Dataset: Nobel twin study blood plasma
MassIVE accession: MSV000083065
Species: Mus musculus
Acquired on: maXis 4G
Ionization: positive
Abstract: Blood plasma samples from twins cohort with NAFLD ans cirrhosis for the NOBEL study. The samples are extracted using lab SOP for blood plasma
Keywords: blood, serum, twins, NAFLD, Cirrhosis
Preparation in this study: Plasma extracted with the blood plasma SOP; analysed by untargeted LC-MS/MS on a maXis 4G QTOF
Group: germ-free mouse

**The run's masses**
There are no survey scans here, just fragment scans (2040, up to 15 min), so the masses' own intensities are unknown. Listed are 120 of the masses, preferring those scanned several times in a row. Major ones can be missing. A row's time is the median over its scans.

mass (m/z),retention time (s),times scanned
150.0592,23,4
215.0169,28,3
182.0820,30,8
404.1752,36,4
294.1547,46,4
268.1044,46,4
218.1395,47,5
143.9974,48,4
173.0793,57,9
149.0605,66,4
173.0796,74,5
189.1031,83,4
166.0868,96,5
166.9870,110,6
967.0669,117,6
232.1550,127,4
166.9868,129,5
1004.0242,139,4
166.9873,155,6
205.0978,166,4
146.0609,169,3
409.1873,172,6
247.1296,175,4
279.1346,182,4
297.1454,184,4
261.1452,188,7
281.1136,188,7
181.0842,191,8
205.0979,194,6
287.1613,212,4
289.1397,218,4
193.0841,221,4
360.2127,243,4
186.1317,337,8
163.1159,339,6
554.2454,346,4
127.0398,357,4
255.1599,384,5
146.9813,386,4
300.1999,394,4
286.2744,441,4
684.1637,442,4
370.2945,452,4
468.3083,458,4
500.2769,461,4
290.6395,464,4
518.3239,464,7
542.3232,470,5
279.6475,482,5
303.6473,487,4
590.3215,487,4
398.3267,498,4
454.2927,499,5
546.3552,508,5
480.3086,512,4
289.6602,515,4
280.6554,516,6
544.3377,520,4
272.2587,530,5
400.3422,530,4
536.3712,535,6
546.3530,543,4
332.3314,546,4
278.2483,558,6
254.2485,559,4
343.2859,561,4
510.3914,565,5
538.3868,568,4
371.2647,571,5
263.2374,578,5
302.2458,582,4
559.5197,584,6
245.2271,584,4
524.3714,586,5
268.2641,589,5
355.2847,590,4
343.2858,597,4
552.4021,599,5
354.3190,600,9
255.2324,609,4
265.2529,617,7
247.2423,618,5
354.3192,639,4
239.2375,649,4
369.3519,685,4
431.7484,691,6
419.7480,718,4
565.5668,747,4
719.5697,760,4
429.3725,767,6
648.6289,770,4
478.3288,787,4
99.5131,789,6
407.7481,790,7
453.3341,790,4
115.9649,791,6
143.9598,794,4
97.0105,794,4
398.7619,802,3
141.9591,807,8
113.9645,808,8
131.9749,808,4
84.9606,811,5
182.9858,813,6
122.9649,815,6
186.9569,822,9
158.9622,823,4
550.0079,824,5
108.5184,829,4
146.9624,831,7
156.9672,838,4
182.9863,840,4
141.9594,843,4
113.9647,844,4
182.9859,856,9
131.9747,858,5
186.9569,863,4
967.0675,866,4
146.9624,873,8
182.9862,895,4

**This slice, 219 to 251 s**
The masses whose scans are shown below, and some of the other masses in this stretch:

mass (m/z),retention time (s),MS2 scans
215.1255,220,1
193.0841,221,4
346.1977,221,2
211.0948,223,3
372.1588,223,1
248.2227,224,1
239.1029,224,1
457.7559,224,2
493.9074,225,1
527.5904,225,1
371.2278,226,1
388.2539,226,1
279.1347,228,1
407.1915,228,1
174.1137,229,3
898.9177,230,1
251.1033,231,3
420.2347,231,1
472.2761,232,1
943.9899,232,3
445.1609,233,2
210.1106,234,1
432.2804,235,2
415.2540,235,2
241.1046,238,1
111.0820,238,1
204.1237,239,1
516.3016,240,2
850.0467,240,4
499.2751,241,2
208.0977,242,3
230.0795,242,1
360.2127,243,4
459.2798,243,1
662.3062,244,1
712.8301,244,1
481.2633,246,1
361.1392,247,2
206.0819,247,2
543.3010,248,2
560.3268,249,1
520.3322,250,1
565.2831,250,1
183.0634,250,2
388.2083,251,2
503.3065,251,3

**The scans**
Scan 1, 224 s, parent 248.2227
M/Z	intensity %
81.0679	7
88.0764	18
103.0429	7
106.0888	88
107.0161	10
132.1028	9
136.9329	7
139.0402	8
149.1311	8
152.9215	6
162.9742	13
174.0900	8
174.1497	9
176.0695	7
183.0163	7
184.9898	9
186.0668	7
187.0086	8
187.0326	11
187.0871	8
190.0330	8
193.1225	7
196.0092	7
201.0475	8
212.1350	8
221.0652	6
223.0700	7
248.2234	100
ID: By mass alone: 132.1028 C6H14NO2+, 88.0764 C4H10NO+. No confident formula. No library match.

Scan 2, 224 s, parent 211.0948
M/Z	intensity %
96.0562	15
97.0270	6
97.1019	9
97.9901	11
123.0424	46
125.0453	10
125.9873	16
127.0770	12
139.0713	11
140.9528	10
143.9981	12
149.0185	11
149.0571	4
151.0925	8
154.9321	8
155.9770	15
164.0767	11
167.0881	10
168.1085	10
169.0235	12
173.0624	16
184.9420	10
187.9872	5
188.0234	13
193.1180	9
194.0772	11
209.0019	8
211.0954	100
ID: By mass alone: 97.1019 C7H13+, 96.0562 C4H6N3+. No confident formula. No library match.

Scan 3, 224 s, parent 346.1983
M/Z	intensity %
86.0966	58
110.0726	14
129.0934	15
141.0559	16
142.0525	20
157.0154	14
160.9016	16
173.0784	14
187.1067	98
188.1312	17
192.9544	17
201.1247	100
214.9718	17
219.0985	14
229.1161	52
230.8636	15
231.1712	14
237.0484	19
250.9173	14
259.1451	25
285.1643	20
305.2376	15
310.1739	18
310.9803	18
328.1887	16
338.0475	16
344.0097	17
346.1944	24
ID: Ion formula probably C15H28N3O6+. This scan alone may not settle the call.

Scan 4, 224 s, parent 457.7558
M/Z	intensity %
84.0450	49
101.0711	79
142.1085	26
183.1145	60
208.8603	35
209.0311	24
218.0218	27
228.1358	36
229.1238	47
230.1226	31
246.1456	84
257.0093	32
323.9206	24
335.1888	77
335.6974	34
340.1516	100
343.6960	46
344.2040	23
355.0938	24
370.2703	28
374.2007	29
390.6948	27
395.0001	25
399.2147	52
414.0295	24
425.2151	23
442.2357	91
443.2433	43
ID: By mass alone: 101.0711 C4H9N2O+, 84.0450 C4H6NO+. Commonly read as 84.0450 (glutamate or glutamine fragment), though other structures fit. No confident formula. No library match.

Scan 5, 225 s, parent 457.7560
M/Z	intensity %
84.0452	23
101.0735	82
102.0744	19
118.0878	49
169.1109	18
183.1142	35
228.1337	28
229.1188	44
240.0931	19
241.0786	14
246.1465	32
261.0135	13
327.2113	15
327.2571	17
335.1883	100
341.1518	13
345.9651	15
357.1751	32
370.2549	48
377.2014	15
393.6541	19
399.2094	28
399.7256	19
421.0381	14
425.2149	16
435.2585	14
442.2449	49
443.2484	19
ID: By mass alone: 118.0878 C5H12NO2+, 84.0452 C4H6NO+. Commonly read as 84.0452 (glutamate or glutamine fragment), though other structures fit. No confident formula. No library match.

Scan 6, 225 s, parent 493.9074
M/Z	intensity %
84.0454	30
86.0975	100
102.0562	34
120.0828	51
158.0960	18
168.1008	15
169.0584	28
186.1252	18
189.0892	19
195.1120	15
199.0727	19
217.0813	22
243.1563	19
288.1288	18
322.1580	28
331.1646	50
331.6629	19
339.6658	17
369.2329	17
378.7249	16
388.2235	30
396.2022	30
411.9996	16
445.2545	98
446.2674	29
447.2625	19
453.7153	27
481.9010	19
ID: By mass alone: 102.0562 C4H8NO2+, 86.0975 C5H12N+, 84.0454 C4H6NO+. Commonly read as 86.0975 (leucine or isoleucine immonium), 84.0454 (glutamate or glutamine fragment), though other structures fit. No confident formula. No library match.

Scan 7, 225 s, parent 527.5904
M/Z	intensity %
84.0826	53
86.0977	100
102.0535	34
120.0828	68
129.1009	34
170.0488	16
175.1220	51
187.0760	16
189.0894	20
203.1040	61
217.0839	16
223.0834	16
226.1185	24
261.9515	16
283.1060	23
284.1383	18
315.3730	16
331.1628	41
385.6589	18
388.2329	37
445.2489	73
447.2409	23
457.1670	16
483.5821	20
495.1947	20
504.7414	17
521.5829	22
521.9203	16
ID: By mass alone: 86.0977 C5H12N+. Commonly read as 86.0977 (leucine or isoleucine immonium), though other structures fit. No confident formula. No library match.

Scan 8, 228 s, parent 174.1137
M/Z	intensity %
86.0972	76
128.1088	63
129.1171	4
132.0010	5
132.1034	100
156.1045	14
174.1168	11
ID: Precursor loses H2O to 156.1045, C2H2O to 132.1034, CH2O2 to 128.1088. By mass alone: 132.1034 C6H14NO2+, 86.0972 C5H12N+. Commonly read as 86.0972 (leucine or isoleucine immonium), though other structures fit. No confident formula. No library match.

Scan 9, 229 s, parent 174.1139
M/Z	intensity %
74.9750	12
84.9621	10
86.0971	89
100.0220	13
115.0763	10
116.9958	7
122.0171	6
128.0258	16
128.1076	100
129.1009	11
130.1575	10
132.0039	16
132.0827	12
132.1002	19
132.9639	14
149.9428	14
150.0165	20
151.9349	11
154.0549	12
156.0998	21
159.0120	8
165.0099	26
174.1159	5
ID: By mass alone: 115.0763 C6H11O2+, 86.0971 C5H12N+. Commonly read as 86.0971 (leucine or isoleucine immonium), though other structures fit. No confident formula. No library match.

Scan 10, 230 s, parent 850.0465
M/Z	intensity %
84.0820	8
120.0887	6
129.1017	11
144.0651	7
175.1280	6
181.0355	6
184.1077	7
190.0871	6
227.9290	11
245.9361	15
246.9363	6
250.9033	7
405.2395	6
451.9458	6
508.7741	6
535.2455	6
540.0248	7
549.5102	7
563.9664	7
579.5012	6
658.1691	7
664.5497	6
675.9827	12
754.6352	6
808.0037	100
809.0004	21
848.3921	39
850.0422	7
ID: Precursor loses C3H6 to 808.0037. By mass alone: 84.0820 C5H10N+. No confident formula. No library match.

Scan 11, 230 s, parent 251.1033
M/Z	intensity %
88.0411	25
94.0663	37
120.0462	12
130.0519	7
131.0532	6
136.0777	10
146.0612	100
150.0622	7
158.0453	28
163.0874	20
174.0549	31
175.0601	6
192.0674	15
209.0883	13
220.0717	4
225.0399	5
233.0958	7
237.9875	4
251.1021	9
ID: [M+H]+ of C12H14N2O4; a weak lead is 2-acetamido-4-(2-aminophenyl)-4-oxobutanoic acid, CC(=O)NC(CC(=O)c1ccccc1N)C(=O)O or something close to it. This scan alone may not settle the call. (p = 0.53).
Possible structures for C12H14N2O4 [M+H]+ (probability):
  2-acetamido-4-(2-aminophenyl)-4-oxobutanoic acid, CC(=O)NC(CC(=O)c1ccccc1N)C(=O)O 31%
  none of these 69%
Peaks:
  m/z 251.1021 C12H15N2O4+ (precursor)
  m/z 192.0674 C10H10NO3+
  m/z 163.0874 C9H11N2O+
  m/z 158.0453 C6H8NO4+
  m/z 146.0612 C9H8NO+
  m/z 94.0663 C6H8N+

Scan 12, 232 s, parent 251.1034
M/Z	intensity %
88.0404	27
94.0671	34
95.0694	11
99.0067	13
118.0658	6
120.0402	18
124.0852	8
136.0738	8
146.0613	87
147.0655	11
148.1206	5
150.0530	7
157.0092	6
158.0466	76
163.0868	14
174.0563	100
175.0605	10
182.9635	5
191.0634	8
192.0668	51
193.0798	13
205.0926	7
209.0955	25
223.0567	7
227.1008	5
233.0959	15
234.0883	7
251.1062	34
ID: [M+H]+ of C12H14N2O4; a weak lead is 2-acetamido-4-(2-aminophenyl)-4-oxobutanoic acid, CC(=O)NC(CC(=O)c1ccccc1N)C(=O)O or something close to it. This scan alone may not settle the call. (p = 0.52).
Possible structures for C12H14N2O4 [M+H]+ (probability):
  2-acetamido-4-(2-aminophenyl)-4-oxobutanoic acid, CC(=O)NC(CC(=O)c1ccccc1N)C(=O)O 31%
  none of these 69%
Peaks:
  m/z 251.1062 C12H15N2O4+ (precursor)
  m/z 192.0668 C10H10NO3+
  m/z 174.0563 C10H8NO2+
  m/z 163.0868 C9H11N2O+
  m/z 158.0466 C6H8NO4+
  m/z 146.0613 C9H8NO+
  m/z 118.0658 C8H8N+
  m/z 88.0404 C3H6NO2+

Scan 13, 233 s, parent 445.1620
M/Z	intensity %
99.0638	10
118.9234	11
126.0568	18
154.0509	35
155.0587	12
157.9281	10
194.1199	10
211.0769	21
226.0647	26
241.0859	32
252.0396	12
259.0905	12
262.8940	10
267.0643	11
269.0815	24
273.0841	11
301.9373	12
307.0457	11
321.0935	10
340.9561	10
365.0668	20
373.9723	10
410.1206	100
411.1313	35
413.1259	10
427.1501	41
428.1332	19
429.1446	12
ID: By mass alone: 154.0509 C7H8NO3+. No confident formula. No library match.

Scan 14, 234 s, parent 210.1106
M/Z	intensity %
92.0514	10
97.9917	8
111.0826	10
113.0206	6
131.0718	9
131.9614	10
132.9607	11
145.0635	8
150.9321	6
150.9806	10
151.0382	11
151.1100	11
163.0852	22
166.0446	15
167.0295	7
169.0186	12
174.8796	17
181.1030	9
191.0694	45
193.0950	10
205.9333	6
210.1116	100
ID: Precursor loses C3H9N to 151.0382. By mass alone: 131.0718 C6H11O3+. No confident formula. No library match.

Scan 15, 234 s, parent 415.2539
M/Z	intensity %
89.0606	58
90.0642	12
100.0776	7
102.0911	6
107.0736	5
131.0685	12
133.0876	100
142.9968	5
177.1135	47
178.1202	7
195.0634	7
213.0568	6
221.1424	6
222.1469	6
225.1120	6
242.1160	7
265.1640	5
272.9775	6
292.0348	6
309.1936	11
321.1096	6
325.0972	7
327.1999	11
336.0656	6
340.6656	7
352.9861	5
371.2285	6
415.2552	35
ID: [M+H]+ of C18H38O10, probably Nonaethylene glycol, OCCOCCOCCOCCOCCOCCOCCOCCOCCO. (p = 0.90). Likely class: Organooxygen compounds. This scan alone may not settle the call.
Possible structures for C18H38O10 [M+H]+ (probability):
  Nonaethylene glycol, OCCOCCOCCOCCOCCOCCOCCOCCOCCO 90%
  none of these 10%
Peaks:
  m/z 415.2552 C18H39O10+ (precursor)
  m/z 371.2285 C16H35O9+
  m/z 309.1936 C14H29O7+ (piece *CCOCCOCCOCCOCCOCCOCCO)
  m/z 177.1135 C8H17O4+ (piece *CCOCCOCCOCCO)
  m/z 133.0876 C6H13O3+ (piece *CCOCCOCCO)
  m/z 89.0606 C4H9O2+ (piece *CCOCCO)

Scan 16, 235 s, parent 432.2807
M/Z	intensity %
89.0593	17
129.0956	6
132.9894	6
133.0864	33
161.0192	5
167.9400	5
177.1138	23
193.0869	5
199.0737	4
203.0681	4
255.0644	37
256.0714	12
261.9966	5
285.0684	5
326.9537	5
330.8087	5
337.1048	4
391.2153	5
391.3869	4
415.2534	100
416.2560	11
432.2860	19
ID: Appears at about the same time as scan 15, and the two masses fit one molecule, C18H38O10, as [M+H]+ there and [M+NH4]+ here. The ion is then C18H42NO10+.

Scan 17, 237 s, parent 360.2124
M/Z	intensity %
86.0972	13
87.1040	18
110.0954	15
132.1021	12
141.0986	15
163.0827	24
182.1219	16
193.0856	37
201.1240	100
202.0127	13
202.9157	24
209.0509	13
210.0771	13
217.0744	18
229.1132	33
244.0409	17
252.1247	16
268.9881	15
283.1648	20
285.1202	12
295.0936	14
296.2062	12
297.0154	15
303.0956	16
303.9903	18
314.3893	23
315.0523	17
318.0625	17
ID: Ion formula probably C16H30N3O6+. This scan alone may not settle the call. Some main peaks are unassigned, so the spectrum may be mixed.

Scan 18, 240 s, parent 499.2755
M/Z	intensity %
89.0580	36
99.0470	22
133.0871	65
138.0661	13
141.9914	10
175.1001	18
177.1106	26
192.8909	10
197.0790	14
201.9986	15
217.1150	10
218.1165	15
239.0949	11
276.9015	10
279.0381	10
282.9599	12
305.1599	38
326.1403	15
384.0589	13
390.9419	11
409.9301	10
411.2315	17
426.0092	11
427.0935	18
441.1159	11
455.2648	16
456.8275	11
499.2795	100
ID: Ion formula probably C22H43O12+. This scan alone may not settle the call.

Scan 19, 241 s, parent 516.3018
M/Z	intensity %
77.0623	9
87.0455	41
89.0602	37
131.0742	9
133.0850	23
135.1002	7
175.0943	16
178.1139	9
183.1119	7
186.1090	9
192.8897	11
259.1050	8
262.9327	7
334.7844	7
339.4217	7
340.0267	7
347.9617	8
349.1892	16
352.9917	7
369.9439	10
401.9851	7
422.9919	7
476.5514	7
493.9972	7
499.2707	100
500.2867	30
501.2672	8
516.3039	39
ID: Ion formula probably C26H46NO7S+. This scan alone may not settle the call.

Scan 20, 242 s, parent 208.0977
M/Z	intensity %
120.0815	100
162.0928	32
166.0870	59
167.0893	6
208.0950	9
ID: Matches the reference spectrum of N-acetylphenylalanine. Formula C11H13NO3, ion [M+H]+, structure CC(=O)NC(Cc1ccccc1)C(=O)O. A positional isomer or stereoisomer could give the same spectrum.
Peaks:
  m/z 166.0870 C9H12NO2+
  m/z 162.0928 C10H12NO+
  m/z 120.0815 C8H10N+ phenylalanine immonium

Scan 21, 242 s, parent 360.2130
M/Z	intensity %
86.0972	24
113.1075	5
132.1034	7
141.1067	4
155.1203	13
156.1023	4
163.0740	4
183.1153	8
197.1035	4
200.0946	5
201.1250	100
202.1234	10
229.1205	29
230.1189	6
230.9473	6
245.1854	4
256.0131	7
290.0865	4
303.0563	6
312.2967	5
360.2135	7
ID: Likely formula C16H29N3O6 ([M+H]+, ion C16H30N3O6+). (p = 0.80).
Possible structures for C16H29N3O6 [M+H]+ (probability):
  Asp-Ile-Ile, CCC(C)C(NC(=O)C(NC(=O)C(N)CC(=O)O)C(C)CC)C(=O)O 16%
  Asp-Ile-Leu, CCC(C)C(NC(=O)C(N)CC(=O)O)C(=O)NC(CC(C)C)C(=O)O 11%
  Ile-Asp-Ile, CCC(C)C(N)C(=O)NC(CC(=O)O)C(=O)NC(C(=O)O)C(C)CC 9%
  Leu-Asp-Leu, CC(C)CC(N)C(=O)NC(CC(=O)O)C(=O)NC(CC(C)C)C(=O)O 6%
  Leu-Asp-Ile, CCC(C)C(NC(=O)C(CC(=O)O)NC(=O)C(N)CC(C)C)C(=O)O 6%
  none of these 52%
Peaks:
  m/z 360.2135 C16H30N3O6+ (precursor)
  m/z 230.1189 C14H16NO2+
  m/z 229.1205 C10H17N2O4+
  m/z 202.1234 C13H16NO+
  m/z 201.1250 C9H17N2O3+
  m/z 197.1035 C7H17O6+
  m/z 156.1023 C8H14NO2+
  m/z 132.1034 C6H14NO2+
  m/z 113.1075 C6H13N2+
  m/z 86.0972 C5H12N+

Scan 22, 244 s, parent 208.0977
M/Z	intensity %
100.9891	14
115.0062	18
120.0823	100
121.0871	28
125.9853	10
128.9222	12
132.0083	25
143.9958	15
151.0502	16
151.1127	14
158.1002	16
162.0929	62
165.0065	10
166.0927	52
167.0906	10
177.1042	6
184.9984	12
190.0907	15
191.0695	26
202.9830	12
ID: Likely formula C11H13NO3 ([M+H]+, ion C11H14NO3+).

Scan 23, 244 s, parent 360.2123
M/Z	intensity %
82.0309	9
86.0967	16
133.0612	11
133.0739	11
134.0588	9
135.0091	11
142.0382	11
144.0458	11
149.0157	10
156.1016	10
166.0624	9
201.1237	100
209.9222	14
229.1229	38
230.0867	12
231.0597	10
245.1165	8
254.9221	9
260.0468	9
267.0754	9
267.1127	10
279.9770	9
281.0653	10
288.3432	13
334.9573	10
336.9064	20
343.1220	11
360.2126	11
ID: Ion formula probably C16H30N3O6+. This scan alone may not settle the call. (p = 0.77).
Possible structures for C16H29N3O6 [M+H]+ (probability):
  Asp-Ile-Ile, CCC(C)C(NC(=O)C(NC(=O)C(N)CC(=O)O)C(C)CC)C(=O)O 6%
  Leu-Asp-Ile, CCC(C)C(NC(=O)C(CC(=O)O)NC(=O)C(N)CC(C)C)C(=O)O 5%
  Glu-Val-Leu, CC(C)CC(NC(=O)C(NC(=O)C(N)CCC(=O)O)C(C)C)C(=O)O 3%
  none of these 86%
Peaks:
  m/z 360.2126 C16H30N3O6+ (precursor)
  m/z 267.1127 C13H17NO5+•
  m/z 229.1229 C15H17O2+
  m/z 201.1237 C9H17N2O3+
  m/z 166.0624 C7H8N3O2+
  m/z 144.0458 C9H6NO+
  m/z 142.0382 C5H6N2O3+•
  m/z 133.0612 C4H9N2O3+
  m/z 86.0967 C5H12N+

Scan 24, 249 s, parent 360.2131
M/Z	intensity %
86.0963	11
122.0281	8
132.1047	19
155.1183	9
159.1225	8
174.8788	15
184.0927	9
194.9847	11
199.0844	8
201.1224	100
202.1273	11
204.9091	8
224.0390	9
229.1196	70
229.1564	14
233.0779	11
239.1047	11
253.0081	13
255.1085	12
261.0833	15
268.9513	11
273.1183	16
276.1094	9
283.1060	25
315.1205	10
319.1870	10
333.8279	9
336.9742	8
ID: Ion formula probably C16H30N3O6+.

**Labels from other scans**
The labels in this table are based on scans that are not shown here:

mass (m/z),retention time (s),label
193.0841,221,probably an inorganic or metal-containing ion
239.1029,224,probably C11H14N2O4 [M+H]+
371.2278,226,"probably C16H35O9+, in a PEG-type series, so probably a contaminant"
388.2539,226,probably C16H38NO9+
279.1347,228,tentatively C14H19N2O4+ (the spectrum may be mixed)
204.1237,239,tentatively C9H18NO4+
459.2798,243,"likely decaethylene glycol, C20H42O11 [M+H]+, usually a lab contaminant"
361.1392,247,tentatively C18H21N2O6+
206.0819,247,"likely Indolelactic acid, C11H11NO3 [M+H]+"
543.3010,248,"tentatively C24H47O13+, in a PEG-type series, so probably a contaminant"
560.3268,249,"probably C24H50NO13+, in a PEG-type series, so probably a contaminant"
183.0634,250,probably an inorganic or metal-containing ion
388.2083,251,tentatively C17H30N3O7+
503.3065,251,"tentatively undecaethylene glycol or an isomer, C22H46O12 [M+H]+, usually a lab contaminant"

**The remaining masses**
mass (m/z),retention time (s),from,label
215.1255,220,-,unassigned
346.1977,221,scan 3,tentatively C15H28N3O6+
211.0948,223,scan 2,unassigned
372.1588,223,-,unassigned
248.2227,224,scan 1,unassigned
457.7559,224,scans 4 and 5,unassigned
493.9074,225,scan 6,unassigned
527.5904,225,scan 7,unassigned
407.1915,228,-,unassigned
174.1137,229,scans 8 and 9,unassigned
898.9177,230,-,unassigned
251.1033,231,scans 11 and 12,"tentatively 2-acetamido-4-(2-aminophenyl)-4-oxobutanoic acid or an isomer, C12H14N2O4 [M+H]+"
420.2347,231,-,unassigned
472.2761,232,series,"probably a PEG-type polymer or detergent, in a series 44.026 Da apart in neutral mass"
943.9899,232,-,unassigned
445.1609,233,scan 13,unassigned
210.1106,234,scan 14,unassigned
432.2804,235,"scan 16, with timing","probably [M+NH4]+ of the molecule that gives 415.2540 (likely Nonaethylene glycol), usually a lab contaminant"
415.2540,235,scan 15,"likely Nonaethylene glycol, C18H38O10 [M+H]+, usually a lab contaminant"
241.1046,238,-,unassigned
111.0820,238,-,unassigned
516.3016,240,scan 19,"tentatively C26H46NO7S+, in a PEG-type series, so probably a contaminant"
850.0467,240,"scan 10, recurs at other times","unassigned (perhaps background, or a peak's tail)"
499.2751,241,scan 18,"tentatively C22H43O12+, in a PEG-type series, so probably a contaminant"
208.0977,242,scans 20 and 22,"putatively N-acetylphenylalanine, C11H13NO3 [M+H]+"
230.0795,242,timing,probably [M+Na]+ of the molecule that gives 208.0977 (putatively N-acetylphenylalanine)
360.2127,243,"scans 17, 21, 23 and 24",probably C16H29N3O6 [M+H]+
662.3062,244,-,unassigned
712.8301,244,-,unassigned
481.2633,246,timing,"probably [M+Na]+ of the molecule that gives 459.2798 (likely decaethylene glycol), usually a lab contaminant"
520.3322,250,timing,"probably [M+NH4]+ of the molecule that gives 503.3065 (tentatively undecaethylene glycol or an isomer), usually a lab contaminant"
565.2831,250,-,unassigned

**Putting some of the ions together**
- At 235 s, 2 masses probably come from one molecule, likely Nonaethylene glycol (C18H38O10), usually a lab contaminant: 415.2540 [M+H]+ and 432.2804 [M+NH4]+.
- At 242 s, 2 masses probably come from one molecule, putatively N-acetylphenylalanine (C11H13NO3): 208.0977 [M+H]+ and 230.0795 [M+Na]+.
- At 243 s, 2 masses probably come from one molecule, likely decaethylene glycol (C20H42O11), usually a lab contaminant: 459.2798 [M+H]+ and 481.2633 [M+Na]+.
- At 251 s, 2 masses probably come from one molecule, tentatively undecaethylene glycol or an isomer (C22H46O12), usually a lab contaminant: 503.3065 [M+H]+ and 520.3322 [M+NH4]+.